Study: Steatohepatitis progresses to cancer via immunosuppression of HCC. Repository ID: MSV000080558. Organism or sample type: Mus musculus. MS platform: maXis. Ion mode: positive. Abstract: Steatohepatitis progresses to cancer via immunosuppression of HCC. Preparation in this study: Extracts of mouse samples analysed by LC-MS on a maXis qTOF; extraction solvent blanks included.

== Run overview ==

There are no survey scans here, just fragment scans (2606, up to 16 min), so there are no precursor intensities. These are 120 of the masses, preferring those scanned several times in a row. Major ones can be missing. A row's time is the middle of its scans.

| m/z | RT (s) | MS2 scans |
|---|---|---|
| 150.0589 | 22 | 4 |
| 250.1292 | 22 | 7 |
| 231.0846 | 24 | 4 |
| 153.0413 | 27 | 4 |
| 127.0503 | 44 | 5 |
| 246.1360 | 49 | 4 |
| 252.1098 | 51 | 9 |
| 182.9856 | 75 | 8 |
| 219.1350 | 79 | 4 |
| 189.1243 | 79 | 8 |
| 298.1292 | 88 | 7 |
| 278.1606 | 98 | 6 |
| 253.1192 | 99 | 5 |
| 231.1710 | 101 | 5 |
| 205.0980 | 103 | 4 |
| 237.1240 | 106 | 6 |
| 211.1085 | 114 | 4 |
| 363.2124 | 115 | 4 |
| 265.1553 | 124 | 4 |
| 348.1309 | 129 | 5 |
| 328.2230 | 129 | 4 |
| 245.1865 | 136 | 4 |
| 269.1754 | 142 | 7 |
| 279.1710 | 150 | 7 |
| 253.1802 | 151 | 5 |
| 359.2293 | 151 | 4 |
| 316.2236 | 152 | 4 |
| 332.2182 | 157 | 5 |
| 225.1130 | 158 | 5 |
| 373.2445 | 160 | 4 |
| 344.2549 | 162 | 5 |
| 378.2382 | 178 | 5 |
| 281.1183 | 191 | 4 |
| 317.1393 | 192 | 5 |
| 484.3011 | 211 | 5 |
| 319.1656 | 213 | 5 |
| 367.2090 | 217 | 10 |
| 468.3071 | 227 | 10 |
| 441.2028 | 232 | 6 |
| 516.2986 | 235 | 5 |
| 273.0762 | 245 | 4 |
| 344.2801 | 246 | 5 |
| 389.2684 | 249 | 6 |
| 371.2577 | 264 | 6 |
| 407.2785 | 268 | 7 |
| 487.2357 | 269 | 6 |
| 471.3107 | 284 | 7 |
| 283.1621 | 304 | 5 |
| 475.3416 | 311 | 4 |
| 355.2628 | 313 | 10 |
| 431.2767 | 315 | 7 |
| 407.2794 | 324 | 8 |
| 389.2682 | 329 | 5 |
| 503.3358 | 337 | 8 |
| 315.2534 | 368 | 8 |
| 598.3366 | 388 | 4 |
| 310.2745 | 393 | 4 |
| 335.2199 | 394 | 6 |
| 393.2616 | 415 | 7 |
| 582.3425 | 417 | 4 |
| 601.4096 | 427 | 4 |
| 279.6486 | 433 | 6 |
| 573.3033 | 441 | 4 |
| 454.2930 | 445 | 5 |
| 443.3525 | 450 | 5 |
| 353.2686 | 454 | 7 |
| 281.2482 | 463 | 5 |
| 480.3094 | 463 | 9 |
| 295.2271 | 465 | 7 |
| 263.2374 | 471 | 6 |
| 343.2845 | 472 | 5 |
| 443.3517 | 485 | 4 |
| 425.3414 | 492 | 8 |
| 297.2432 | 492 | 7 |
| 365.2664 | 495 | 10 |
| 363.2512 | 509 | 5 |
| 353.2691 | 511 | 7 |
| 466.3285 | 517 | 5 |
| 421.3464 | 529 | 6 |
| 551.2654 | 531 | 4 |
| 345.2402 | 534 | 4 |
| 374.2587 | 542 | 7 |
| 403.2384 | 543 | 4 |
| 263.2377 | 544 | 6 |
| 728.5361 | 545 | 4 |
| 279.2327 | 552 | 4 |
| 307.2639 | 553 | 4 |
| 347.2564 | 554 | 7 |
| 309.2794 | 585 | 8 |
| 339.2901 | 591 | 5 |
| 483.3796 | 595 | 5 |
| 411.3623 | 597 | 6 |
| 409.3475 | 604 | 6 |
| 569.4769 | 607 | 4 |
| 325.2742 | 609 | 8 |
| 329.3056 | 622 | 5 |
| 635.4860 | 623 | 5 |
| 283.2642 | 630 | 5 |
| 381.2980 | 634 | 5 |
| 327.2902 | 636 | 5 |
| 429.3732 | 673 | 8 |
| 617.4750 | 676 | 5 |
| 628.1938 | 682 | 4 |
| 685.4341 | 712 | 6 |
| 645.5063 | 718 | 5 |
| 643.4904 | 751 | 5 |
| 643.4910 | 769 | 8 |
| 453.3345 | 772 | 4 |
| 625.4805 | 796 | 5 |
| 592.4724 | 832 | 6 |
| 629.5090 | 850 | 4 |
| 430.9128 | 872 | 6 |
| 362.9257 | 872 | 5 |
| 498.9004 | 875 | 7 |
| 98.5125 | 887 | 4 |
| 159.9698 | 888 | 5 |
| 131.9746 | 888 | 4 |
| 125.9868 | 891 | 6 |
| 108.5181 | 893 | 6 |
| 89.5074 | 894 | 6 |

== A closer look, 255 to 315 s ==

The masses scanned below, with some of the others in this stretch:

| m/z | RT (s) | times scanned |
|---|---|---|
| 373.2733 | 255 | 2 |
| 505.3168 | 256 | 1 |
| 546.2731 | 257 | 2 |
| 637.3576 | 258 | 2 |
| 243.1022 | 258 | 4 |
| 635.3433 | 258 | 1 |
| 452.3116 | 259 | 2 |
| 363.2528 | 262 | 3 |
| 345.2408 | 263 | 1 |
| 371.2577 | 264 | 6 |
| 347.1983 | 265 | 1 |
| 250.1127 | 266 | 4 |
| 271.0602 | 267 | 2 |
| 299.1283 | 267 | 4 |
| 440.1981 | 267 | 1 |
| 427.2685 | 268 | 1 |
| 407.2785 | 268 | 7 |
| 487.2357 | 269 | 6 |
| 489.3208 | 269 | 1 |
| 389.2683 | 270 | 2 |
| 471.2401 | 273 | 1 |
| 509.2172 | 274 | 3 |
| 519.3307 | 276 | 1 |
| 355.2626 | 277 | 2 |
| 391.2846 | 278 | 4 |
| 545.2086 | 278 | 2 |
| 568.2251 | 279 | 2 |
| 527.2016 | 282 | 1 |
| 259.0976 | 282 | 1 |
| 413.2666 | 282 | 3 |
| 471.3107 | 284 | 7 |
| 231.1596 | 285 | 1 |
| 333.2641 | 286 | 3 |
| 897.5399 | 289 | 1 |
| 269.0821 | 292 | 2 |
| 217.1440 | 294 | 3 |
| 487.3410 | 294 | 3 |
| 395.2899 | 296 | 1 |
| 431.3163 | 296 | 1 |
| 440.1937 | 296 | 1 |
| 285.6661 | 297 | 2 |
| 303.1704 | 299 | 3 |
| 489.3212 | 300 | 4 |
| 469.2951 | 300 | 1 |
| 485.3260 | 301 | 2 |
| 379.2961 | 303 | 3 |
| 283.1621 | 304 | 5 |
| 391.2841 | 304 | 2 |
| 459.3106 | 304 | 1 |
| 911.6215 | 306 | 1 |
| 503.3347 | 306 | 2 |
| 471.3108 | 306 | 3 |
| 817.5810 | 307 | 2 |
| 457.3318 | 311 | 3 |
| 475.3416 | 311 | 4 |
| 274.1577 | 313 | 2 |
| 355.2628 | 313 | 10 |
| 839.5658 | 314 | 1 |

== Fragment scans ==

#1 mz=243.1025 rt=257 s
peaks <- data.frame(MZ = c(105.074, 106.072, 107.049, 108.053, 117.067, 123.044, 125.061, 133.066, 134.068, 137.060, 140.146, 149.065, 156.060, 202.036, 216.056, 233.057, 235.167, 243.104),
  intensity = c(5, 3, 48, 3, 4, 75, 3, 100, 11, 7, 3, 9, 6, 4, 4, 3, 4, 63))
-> [M+H]+ of Equol (C15H14O3); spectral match. Oc1ccc(C2COc3cc(O)ccc3C2)cc1. Compound class: Phenylpropanoids and polyketides / Isoflavonoids.
Peaks:
243.104 precursor
137.060 C8H9O2+
133.066 C9H9O+
123.044 C7H7O2+
107.049 C7H7O+ hydroxybenzyl

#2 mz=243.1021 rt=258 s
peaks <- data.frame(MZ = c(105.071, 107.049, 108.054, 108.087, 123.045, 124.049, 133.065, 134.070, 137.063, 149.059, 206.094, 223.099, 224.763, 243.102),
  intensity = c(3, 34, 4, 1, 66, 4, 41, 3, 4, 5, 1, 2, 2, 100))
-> [M+H]+, C15H14O3, Oc1ccc(C2COc3cc(O)ccc3C2)cc1, Equol [level 2]. Belongs to Phenylpropanoids and polyketides / Isoflavonoids.
Peaks:
243.102 precursor
149.059 C9H9O2+ (loss of C6H6O)
133.065 C9H9O+
123.045 C7H7O2+
107.049 C7H7O+ hydroxybenzyl
105.071 C8H9+

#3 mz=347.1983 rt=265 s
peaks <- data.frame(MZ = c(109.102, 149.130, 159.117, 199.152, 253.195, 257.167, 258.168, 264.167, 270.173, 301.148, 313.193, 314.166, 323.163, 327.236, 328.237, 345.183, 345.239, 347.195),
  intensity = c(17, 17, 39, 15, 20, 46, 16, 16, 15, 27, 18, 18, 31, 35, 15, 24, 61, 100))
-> Ion formula probably C19H27N2O4+. This scan alone may not settle the call.

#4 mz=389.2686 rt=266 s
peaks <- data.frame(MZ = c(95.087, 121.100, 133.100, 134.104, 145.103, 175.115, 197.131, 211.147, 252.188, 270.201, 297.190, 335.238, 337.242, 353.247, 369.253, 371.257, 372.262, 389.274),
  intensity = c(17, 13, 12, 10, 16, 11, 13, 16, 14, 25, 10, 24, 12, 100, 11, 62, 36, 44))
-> Ion formula C24H37O4+; adduct and structure open. Estimated probability 0.99.
Candidates, with the chance of each:
3,12-Diketocholanic acid, CC(CCC(=O)O)C1CCC2C3CCC4CC(=O)CCC4(C)C3CC(=O)C12C as [M+H]+: 0.24
7-Ketodeoxycholic acid, CC(CCC(=O)O)C1CCC2C3C(=O)CC4CC(O)CCC4(C)C3CC(O)C12C as [M+H-H2O]+: 0.03
none of these: 0.73
Peaks:
371.257 C24H35O3+ (loss of H2O)
353.247 C24H33O2+ (loss of 2 H2O)
335.238 C24H31O+ (loss of 3 H2O)
211.147 C16H19+
145.103 C11H13+
133.100 C10H13+
121.100 C9H13+
95.087 C7H11+

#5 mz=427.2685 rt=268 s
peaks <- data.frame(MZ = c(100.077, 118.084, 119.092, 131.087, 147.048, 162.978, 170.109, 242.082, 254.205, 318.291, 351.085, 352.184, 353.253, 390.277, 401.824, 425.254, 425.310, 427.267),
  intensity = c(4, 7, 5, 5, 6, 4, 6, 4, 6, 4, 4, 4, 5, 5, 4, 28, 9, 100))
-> Low-mass fragments fit 100.077 C5H10NO+. No formula scored well. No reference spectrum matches.

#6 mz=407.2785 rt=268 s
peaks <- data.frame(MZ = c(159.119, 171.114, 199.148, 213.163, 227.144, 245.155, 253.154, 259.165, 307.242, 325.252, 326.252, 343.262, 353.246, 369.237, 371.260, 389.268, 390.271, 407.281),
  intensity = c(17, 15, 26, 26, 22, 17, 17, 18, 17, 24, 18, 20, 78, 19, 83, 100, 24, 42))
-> Formula only (level 4): ion C24H39O5+; adduct uncertain.
Peaks:
407.281 precursor
389.268 C24H37O4+ (loss of H2O)
371.260 C24H35O3+ (loss of 2 H2O)
353.246 C24H33O2+ (loss of 3 H2O)
343.262 C23H35O2+ (loss of CH2O2 + H2O)
325.252 C23H33O+
307.242 C23H31+
245.155 C16H21O2+
213.163 C16H21+
199.148 C15H19+
159.119 C12H15+

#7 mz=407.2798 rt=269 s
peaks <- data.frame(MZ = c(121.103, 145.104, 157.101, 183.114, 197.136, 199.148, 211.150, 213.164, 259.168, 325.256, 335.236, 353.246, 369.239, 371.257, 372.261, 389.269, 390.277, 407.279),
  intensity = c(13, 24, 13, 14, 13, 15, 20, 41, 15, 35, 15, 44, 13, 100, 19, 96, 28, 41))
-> Ion formula C24H39O5+; adduct and structure open. Estimated probability 1.00.
Peaks:
407.279 precursor
389.269 C24H37O4+ (loss of H2O)
371.257 C24H35O3+ (loss of 2 H2O)
353.246 C24H33O2+ (loss of 3 H2O)
335.236 C24H31O+
325.256 C23H33O+
259.168 C17H23O2+
213.164 C16H21+
211.150 C16H19+
199.148 C15H19+
157.101 C12H13+

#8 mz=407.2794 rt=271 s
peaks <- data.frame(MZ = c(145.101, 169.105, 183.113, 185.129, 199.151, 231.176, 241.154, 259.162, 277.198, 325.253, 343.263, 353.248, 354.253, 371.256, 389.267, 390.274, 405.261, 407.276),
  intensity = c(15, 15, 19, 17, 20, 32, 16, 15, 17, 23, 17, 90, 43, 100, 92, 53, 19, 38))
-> Likely formula C24H38O5 ([M+H]+, ion C24H39O5+). Estimated probability 0.92.
Candidates for C24H38O5 [M+H]+, with the chance of each:
7-Ketodeoxycholic acid, CC(CCC(=O)O)C1CCC2C3C(=O)CC4CC(O)CCC4(C)C3CC(O)C12C: 0.13
3alpha,9alpha-Dihydroxy-11-oxo-5beta-cholan-24-oic Acid, CC(CCC(=O)O)C1CCC2C3CCC4CC(O)CCC4(C)C3(O)C(=O)CC12C: 0.12
3alpha,12beta-Dihydroxy-11-oxo-5beta-cholan-24-oic Acid, CC(CCC(=O)O)C1CCC2C3CCC4CC(O)CCC4(C)C3C(=O)C(O)C12C: 0.10
CC1CC(=O)C(C)(CCC(=O)O)C2CCC3(C)C(C(C)CCC(=O)O)CCC3C12: 0.07
CC(CCC(=O)O)C1CCC2C3C(=O)C(O)C4CC(O)CCC4(C)C3CCC12C: 0.04
none of these: 0.54
Peaks:
407.276 precursor
389.267 C24H37O4+ (loss of H2O)
371.256 C24H35O3+ (loss of 2 H2O)
353.248 C24H33O2+ (loss of 3 H2O)
343.263 C23H35O2+ (loss of CH2O2 + H2O)
325.253 C23H33O+
277.198 C21H25+
231.176 C16H23O+
145.101 C11H13+

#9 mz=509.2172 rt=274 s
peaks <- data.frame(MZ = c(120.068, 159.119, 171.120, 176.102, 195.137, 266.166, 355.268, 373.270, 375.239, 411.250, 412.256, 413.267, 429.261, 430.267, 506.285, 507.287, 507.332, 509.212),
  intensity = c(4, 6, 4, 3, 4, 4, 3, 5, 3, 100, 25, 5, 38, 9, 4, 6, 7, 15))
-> Likely formula C24H38O8S ([M+Na]+, ion C24H38NaO8S+). Estimated probability 0.93. Class: Steroids and steroid derivatives.
Candidates for C24H38O8S [M+Na]+, with the chance of each:
CC(CCC(=O)O)C1CCC2C3C(O)CC4CC(OS(=O)(=O)O)CCC4(C)C3CC(=O)C12C (in silico): 0.13
CC(CCC(=O)O)C1CCC2C3C(OS(=O)(=O)O)CC4CC(=O)CCC4(C)C3CC(O)C12C: 0.13
CC(CCC(=O)O)C1CCC2C3C(=O)CC4CC(O)CCC4(C)C3CC(OS(=O)(=O)O)C12C (in silico): 0.03
none of these: 0.71
Peaks:
429.261 C24H38NaO5+ (loss of SO3)
413.267 C24H38NaO4+ (loss of O4S)
411.250 C24H36NaO4+ (loss of H2O4S)
373.270 C22H38NaO3+

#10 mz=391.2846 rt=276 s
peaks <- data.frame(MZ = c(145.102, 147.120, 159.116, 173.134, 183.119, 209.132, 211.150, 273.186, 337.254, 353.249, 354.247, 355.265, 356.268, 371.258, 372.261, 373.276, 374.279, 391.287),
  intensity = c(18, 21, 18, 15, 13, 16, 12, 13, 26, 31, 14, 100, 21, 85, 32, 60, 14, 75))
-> Ion formula C24H39O4+; adduct and structure open. Estimated probability 1.00. Class: Steroids and steroid derivatives.
Peaks:
391.287 precursor
373.276 C24H37O3+ (loss of H2O)
355.265 C24H35O2+ (loss of 2 H2O)
337.254 C24H33O+ (loss of 3 H2O)
273.186 C18H25O2+
211.150 C16H19+
209.132 C16H17+
173.134 C13H17+
159.116 C12H15+
145.102 C11H13+

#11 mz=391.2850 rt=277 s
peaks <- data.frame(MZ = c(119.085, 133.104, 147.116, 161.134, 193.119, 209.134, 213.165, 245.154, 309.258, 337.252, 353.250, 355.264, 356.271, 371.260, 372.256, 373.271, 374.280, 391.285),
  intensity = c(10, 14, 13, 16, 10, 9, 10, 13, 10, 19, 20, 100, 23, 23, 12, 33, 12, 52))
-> Ion formula C24H39O4+; adduct and structure open. Estimated probability 1.00. Class: Steroids and steroid derivatives.
Peaks:
391.285 precursor
373.271 C24H37O3+ (loss of H2O)
355.264 C24H35O2+ (loss of 2 H2O)
337.252 C24H33O+ (loss of 3 H2O)
309.258 C23H33+
245.154 C16H21O2+
213.165 C16H21+
209.134 C16H17+
161.134 C12H17+
147.116 C11H15+
119.085 C9H11+

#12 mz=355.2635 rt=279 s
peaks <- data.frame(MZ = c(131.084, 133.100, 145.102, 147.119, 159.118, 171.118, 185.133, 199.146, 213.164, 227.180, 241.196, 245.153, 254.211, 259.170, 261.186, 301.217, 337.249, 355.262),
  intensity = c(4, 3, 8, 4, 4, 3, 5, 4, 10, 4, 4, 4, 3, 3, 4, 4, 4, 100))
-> Ion formula C24H35O2+; adduct and structure open. Estimated probability 1.00. Class: Steroids and steroid derivatives. Possibly formed in the source.
Peaks:
355.262 precursor
301.217 C20H29O2+ (loss of C4H6)
261.186 C17H25O2+ (loss of C7H10)
259.170 C17H23O2+ (loss of C7H12)
245.153 C16H21O2+
241.196 C18H25+
227.180 C17H23+
213.164 C16H21+
185.133 C14H17+
171.118 C13H15+
159.118 C12H15+
145.102 C11H13+
133.100 C10H13+
131.084 C10H11+

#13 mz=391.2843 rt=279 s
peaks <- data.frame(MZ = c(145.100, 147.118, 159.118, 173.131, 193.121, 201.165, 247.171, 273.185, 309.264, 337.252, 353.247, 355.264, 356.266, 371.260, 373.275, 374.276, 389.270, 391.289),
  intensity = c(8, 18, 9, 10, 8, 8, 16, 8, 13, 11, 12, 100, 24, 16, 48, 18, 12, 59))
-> Ion formula C24H39O4+; adduct and structure open. Estimated probability 1.00.
Peaks:
391.289 precursor
373.275 C24H37O3+ (loss of H2O)
355.264 C24H35O2+ (loss of 2 H2O)
337.252 C24H33O+ (loss of 3 H2O)
273.185 C18H25O2+
247.171 C16H23O2+
201.165 C15H21+
173.131 C13H17+
159.118 C12H15+
147.118 C11H15+

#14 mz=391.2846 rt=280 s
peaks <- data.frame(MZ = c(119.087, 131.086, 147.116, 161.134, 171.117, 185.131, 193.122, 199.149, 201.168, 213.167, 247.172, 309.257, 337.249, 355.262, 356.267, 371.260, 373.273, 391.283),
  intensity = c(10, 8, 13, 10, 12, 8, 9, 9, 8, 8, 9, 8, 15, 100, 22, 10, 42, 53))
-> Ion formula C24H39O4+; adduct and structure open. Estimated probability 1.00. Class: Steroids and steroid derivatives.
Peaks:
391.283 precursor
373.273 C24H37O3+ (loss of H2O)
355.262 C24H35O2+ (loss of 2 H2O)
309.257 C23H33+
199.149 C15H19+
193.122 C12H17O2+
185.131 C14H17+
171.117 C13H15+
161.134 C12H17+
147.116 C11H15+
131.086 C10H11+
119.087 C9H11+

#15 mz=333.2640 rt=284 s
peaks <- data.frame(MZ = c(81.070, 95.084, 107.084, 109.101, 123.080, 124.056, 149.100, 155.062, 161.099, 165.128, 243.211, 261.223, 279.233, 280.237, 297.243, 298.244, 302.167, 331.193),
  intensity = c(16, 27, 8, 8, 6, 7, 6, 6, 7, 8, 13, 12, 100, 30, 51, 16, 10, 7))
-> Likely formula C18H36O5 ([M+H]+, ion C18H37O5+). Estimated probability 0.94. Class: Fatty Acyls.
Peaks:
297.243 C18H33O3+ (loss of 2 H2O)
279.233 C18H31O2+ (loss of 3 H2O)
261.223 C18H29O+
243.211 C18H27+
165.128 C11H17O+
123.080 C8H11O+
109.101 C8H13+
107.084 C8H11+
81.070 C6H9+

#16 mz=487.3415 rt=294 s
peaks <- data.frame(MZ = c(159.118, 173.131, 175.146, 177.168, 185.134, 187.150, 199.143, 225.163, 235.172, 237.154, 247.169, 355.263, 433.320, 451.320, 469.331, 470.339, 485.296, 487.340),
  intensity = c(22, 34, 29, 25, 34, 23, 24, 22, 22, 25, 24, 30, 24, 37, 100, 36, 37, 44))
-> Ion formula C30H47O5+; adduct and structure open. Estimated probability 0.97.
Peaks:
487.340 precursor
469.331 C30H45O4+ (loss of H2O)
451.320 C30H43O3+ (loss of 2 H2O)
355.263 C24H35O2+
247.169 C16H23O2+
225.163 C17H21+
187.150 C14H19+
185.134 C14H17+
173.131 C13H17+
159.118 C12H15+

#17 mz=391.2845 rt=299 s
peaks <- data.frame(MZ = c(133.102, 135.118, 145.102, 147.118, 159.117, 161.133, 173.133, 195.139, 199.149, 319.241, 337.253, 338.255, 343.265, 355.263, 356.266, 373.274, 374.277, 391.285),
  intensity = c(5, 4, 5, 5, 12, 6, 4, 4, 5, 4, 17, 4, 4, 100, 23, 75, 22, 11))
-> Ion formula C24H39O4+; adduct and structure open. Estimated probability 1.00. Class: Steroids and steroid derivatives.
Peaks:
391.285 precursor
373.274 C24H37O3+ (loss of H2O)
355.263 C24H35O2+ (loss of 2 H2O)
337.253 C24H33O+ (loss of 3 H2O)
199.149 C15H19+
173.133 C13H17+
161.133 C12H17+
159.117 C12H15+
147.118 C11H15+
145.102 C11H13+
135.118 C10H15+
133.102 C10H13+

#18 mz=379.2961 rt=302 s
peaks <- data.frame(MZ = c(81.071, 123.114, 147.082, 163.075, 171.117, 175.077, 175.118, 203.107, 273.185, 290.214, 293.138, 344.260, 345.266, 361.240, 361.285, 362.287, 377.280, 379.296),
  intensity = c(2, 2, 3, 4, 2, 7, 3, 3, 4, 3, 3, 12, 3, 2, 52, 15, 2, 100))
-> Ion formula probably C22H39N2O3+. Estimated probability 0.81.
Peaks:
379.296 precursor
361.285 C22H37N2O2+ (loss of H2O)
344.260 C22H34NO2+ (loss of H2O + NH3)
290.214 C18H28NO2+ (loss of C4H11NO)
203.107 C13H15O2+
175.077 C11H11O2+
171.117 C13H15+
163.075 C10H11O2+
147.082 C10H11O+
81.071 C6H9+

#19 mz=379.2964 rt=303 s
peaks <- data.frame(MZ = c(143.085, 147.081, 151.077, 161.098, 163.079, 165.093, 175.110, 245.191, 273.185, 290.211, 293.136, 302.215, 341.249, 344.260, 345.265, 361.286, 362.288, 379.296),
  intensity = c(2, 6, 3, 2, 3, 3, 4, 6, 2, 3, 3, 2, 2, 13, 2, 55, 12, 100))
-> Ion formula probably C22H39N2O3+. Estimated probability 0.81.
Peaks:
379.296 precursor
361.286 C22H37N2O2+ (loss of H2O)
344.260 C22H34NO2+ (loss of H2O + NH3)
302.215 C19H28NO2+
290.211 C18H28NO2+ (loss of C4H11NO)
245.191 C17H25O+
165.093 C10H13O2+
151.077 C9H11O2+
147.081 C10H11O+

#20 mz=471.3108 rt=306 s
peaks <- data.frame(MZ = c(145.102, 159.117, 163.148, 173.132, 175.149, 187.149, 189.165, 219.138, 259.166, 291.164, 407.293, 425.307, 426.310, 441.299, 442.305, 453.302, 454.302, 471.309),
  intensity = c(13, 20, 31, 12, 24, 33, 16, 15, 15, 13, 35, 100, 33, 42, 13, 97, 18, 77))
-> Ion formula C29H43O5+; adduct and structure open. Estimated probability 1.00.
Peaks:
471.309 precursor
453.302 C29H41O4+ (loss of H2O)
441.299 C28H41O4+ (loss of CH2O)
425.307 C28H41O3+ (loss of CH2O2)
407.293 C28H39O2+ (loss of CH2O2 + H2O)
219.138 C14H19O2+
189.165 C14H21+
187.149 C14H19+
175.149 C13H19+
173.132 C13H17+
163.148 C12H19+
159.117 C12H15+
145.102 C11H13+

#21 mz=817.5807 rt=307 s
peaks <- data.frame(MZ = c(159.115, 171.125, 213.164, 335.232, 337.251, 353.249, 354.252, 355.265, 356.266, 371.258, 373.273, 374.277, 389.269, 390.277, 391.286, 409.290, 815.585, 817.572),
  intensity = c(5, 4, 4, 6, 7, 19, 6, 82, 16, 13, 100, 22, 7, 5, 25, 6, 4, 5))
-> Ion formula C48H81O10+; adduct and structure open. Estimated probability 1.00.
Peaks:
409.290 C31H37+
391.286 C24H39O4+
389.269 C24H37O4+
373.273 C24H37O3+
371.258 C24H35O3+
355.265 C24H35O2+
353.249 C24H33O2+
337.251 C24H33O+
213.164 C16H21+

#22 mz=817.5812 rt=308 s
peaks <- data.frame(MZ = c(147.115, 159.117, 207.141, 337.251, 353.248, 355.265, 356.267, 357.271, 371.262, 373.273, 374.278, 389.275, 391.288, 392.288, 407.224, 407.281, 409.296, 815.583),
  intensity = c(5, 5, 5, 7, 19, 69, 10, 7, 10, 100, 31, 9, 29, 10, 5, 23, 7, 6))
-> Ion formula C48H81O10+; adduct and structure open. Estimated probability 1.00. Class: Steroids and steroid derivatives.
Candidates for C24H40O5 [2M+H]+, with the chance of each:
Muricholic acid, CC(CCC(=O)O)C1CCC2C3C(O)C(O)C4CC(O)CCC4(C)C3CCC12C: 0.14
3a,4b,7a-trihydroxy-5b-cholanoic acid, CC(CCC(=O)O)C1CCC2C3C(O)CC4C(O)C(O)CCC4(C)C3CCC12C: 0.03
none of these: 0.83
Peaks:
409.296 C24H41O5+
407.281 C24H39O5+
407.224 C26H31O4+
391.288 C24H39O4+
373.273 C24H37O3+
371.262 C24H35O3+
355.265 C24H35O2+
353.248 C24H33O2+
337.251 C24H33O+
159.117 C12H15+

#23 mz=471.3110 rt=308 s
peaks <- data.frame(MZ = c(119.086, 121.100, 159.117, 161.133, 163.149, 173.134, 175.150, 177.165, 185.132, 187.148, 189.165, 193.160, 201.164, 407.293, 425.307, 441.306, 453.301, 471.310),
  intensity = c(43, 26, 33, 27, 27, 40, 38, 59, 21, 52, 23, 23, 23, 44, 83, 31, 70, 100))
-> Ion formula C29H43O5+; adduct and structure open. Estimated probability 1.00.
Peaks:
471.310 precursor
453.301 C29H41O4+ (loss of H2O)
425.307 C28H41O3+ (loss of CH2O2)
407.293 C28H39O2+ (loss of CH2O2 + H2O)
201.164 C15H21+
193.160 C13H21O+
189.165 C14H21+
187.148 C14H19+
185.132 C14H17+
177.165 C13H21+
175.150 C13H19+
173.134 C13H17+
163.149 C12H19+
161.133 C12H17+
159.117 C12H15+
121.100 C9H13+
119.086 C9H11+

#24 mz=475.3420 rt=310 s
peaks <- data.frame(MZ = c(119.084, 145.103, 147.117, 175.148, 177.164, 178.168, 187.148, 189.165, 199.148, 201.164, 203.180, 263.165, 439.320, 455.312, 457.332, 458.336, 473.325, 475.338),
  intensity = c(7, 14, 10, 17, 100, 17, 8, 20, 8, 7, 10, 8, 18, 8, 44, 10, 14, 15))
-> Ion formula C29H47O5+; adduct and structure open. Estimated probability 1.00.
Peaks:
475.338 precursor
457.332 C29H45O4+ (loss of H2O)
439.320 C29H43O3+ (loss of 2 H2O)
263.165 C16H23O3+
203.180 C15H23+
201.164 C15H21+
199.148 C15H19+
189.165 C14H21+
187.148 C14H19+
177.164 C13H21+
175.148 C13H19+
147.117 C11H15+
145.103 C11H13+
119.084 C9H11+

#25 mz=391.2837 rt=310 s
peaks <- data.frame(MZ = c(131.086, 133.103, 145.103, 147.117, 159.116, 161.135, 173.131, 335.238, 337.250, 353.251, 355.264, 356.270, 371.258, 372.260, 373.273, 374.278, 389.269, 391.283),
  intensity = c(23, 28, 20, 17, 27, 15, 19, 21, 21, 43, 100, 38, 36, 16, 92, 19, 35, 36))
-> Ion formula C24H39O4+; adduct and structure open. Estimated probability 1.00. Class: Steroids and steroid derivatives.
Peaks:
391.283 precursor
373.273 C24H37O3+ (loss of H2O)
355.264 C24H35O2+ (loss of 2 H2O)
159.116 C12H15+
147.117 C11H15+
145.103 C11H13+
131.086 C10H11+

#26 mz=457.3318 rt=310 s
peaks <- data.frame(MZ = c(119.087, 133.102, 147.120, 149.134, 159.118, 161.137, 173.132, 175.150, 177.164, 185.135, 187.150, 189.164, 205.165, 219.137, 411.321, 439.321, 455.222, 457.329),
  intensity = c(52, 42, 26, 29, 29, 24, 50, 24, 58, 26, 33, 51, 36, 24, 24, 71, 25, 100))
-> Ion formula C29H45O4+; adduct and structure open. Estimated probability 0.97.
Peaks:
457.329 precursor
439.321 C29H43O3+ (loss of H2O)
219.137 C14H19O2+
189.164 C14H21+
187.150 C14H19+
177.164 C13H21+
173.132 C13H17+
159.118 C12H15+
133.102 C10H13+

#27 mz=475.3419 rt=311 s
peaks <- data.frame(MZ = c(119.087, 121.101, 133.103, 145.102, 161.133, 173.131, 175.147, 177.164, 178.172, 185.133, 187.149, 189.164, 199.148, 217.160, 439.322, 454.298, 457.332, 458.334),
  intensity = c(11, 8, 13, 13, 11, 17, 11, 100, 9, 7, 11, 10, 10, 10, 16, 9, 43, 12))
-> Ion formula C29H47O5+; adduct and structure open. Estimated probability 1.00.
Peaks:
457.332 C29H45O4+ (loss of H2O)
439.322 C29H43O3+ (loss of 2 H2O)
217.160 C15H21O+
199.148 C15H19+
189.164 C14H21+
187.149 C14H19+
185.133 C14H17+
177.164 C13H21+
175.147 C13H19+
173.131 C13H17+
161.133 C12H17+
145.102 C11H13+
121.101 C9H13+
119.087 C9H11+

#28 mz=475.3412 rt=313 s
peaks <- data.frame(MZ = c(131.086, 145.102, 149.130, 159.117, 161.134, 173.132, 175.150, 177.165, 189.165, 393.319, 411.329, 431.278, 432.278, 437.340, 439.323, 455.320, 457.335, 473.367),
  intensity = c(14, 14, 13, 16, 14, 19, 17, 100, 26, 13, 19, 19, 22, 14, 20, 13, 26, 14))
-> Likely formula C29H46O5 ([M+H]+, ion C29H47O5+). Estimated probability 0.84.
Candidates for C29H46O5 [M+H]+, with the chance of each:
CC1CCC2(C(=O)O)CCC3(C)C(=CCC4C5(C)CC(O)C(O)C(C)(CO)C5CCC43C)C2C1: 0.15
none of these: 0.85
Peaks:
457.335 C29H45O4+ (loss of H2O)
439.323 C29H43O3+ (loss of 2 H2O)
431.278 C26H39O5+ (loss of C3H8)
411.329 C28H43O2+ (loss of CH2O2 + H2O)
393.319 C28H41O+
189.165 C14H21+
177.165 C13H21+
175.150 C13H19+
173.132 C13H17+
161.134 C12H17+
159.117 C12H15+
145.102 C11H13+
131.086 C10H11+

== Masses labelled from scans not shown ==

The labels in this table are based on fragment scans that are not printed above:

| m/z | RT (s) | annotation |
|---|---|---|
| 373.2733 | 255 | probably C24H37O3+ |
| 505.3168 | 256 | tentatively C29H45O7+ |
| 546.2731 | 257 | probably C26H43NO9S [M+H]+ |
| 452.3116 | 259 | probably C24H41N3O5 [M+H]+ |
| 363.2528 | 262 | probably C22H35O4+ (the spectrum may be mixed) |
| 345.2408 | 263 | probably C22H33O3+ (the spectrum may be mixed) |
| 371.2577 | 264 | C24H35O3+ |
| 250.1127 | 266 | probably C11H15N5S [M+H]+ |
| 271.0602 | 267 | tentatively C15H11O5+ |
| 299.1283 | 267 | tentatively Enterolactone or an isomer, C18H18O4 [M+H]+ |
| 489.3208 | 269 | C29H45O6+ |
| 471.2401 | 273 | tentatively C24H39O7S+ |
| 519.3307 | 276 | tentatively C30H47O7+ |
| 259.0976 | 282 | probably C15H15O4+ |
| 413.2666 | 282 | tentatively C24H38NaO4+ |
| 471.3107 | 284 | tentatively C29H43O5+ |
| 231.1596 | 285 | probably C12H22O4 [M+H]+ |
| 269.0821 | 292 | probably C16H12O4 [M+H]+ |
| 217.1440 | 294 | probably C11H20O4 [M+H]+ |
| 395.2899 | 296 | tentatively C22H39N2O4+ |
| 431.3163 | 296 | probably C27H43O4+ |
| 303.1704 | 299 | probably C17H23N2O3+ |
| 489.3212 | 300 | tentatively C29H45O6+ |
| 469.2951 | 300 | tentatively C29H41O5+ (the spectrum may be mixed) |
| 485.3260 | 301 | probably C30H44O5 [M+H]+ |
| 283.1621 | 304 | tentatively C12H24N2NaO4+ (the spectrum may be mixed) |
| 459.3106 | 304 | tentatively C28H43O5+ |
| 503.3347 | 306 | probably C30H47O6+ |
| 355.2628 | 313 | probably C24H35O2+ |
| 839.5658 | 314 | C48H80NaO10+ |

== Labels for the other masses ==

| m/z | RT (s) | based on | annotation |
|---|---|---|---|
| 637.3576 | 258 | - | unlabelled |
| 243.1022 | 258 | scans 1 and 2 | putatively Equol, C15H14O3 [M+H]+ |
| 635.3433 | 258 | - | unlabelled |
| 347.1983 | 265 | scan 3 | tentatively C19H27N2O4+ |
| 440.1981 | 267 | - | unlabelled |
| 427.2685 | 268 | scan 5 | unlabelled |
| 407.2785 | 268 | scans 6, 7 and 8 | probably C24H38O5 [M+H]+ |
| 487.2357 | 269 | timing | probably [M+H]+ of the molecule that gives 509.2172 (C24H38O8S) |
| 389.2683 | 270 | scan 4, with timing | probably [M+H-H2O]+ of the molecule that gives 407.2785 (C24H38O5) |
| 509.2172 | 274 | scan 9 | probably C24H38O8S [M+Na]+ |
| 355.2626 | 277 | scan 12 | C24H35O2+ |
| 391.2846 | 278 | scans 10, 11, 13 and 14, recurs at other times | C24H39O4+ (perhaps background, or a peak's tail) |
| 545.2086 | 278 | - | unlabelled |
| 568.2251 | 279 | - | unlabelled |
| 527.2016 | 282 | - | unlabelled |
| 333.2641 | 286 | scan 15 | probably C18H36O5 [M+H]+ |
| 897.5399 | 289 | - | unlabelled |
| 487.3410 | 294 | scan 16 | C30H47O5+ |
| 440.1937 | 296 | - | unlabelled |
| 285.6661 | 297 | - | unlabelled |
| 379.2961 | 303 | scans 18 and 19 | tentatively C22H39N2O3+ |
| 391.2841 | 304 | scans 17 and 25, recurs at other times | C24H39O4+ (perhaps background, or a peak's tail) |
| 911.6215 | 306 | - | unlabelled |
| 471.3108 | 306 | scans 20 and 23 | C29H43O5+ |
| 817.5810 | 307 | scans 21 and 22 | C48H81O10+ |
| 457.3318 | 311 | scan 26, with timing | probably [M+H-H2O]+ of the molecule that gives 475.3416 (C29H46O5) |
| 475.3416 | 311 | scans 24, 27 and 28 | probably C29H46O5 [M+H]+ |
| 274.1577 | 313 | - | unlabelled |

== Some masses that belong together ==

- At 268 s, 2 masses probably come from one molecule, C24H38O5: 407.2785 [M+H]+ and 389.2683 [M+H-H2O]+.
- At 274 s, 2 masses probably come from one molecule, C24H38O8S: 509.2172 [M+Na]+ and 487.2357 [M+H]+.
- At 311 s, 2 masses probably come from one molecule, C29H46O5: 475.3416 [M+H]+ and 457.3318 [M+H-H2O]+.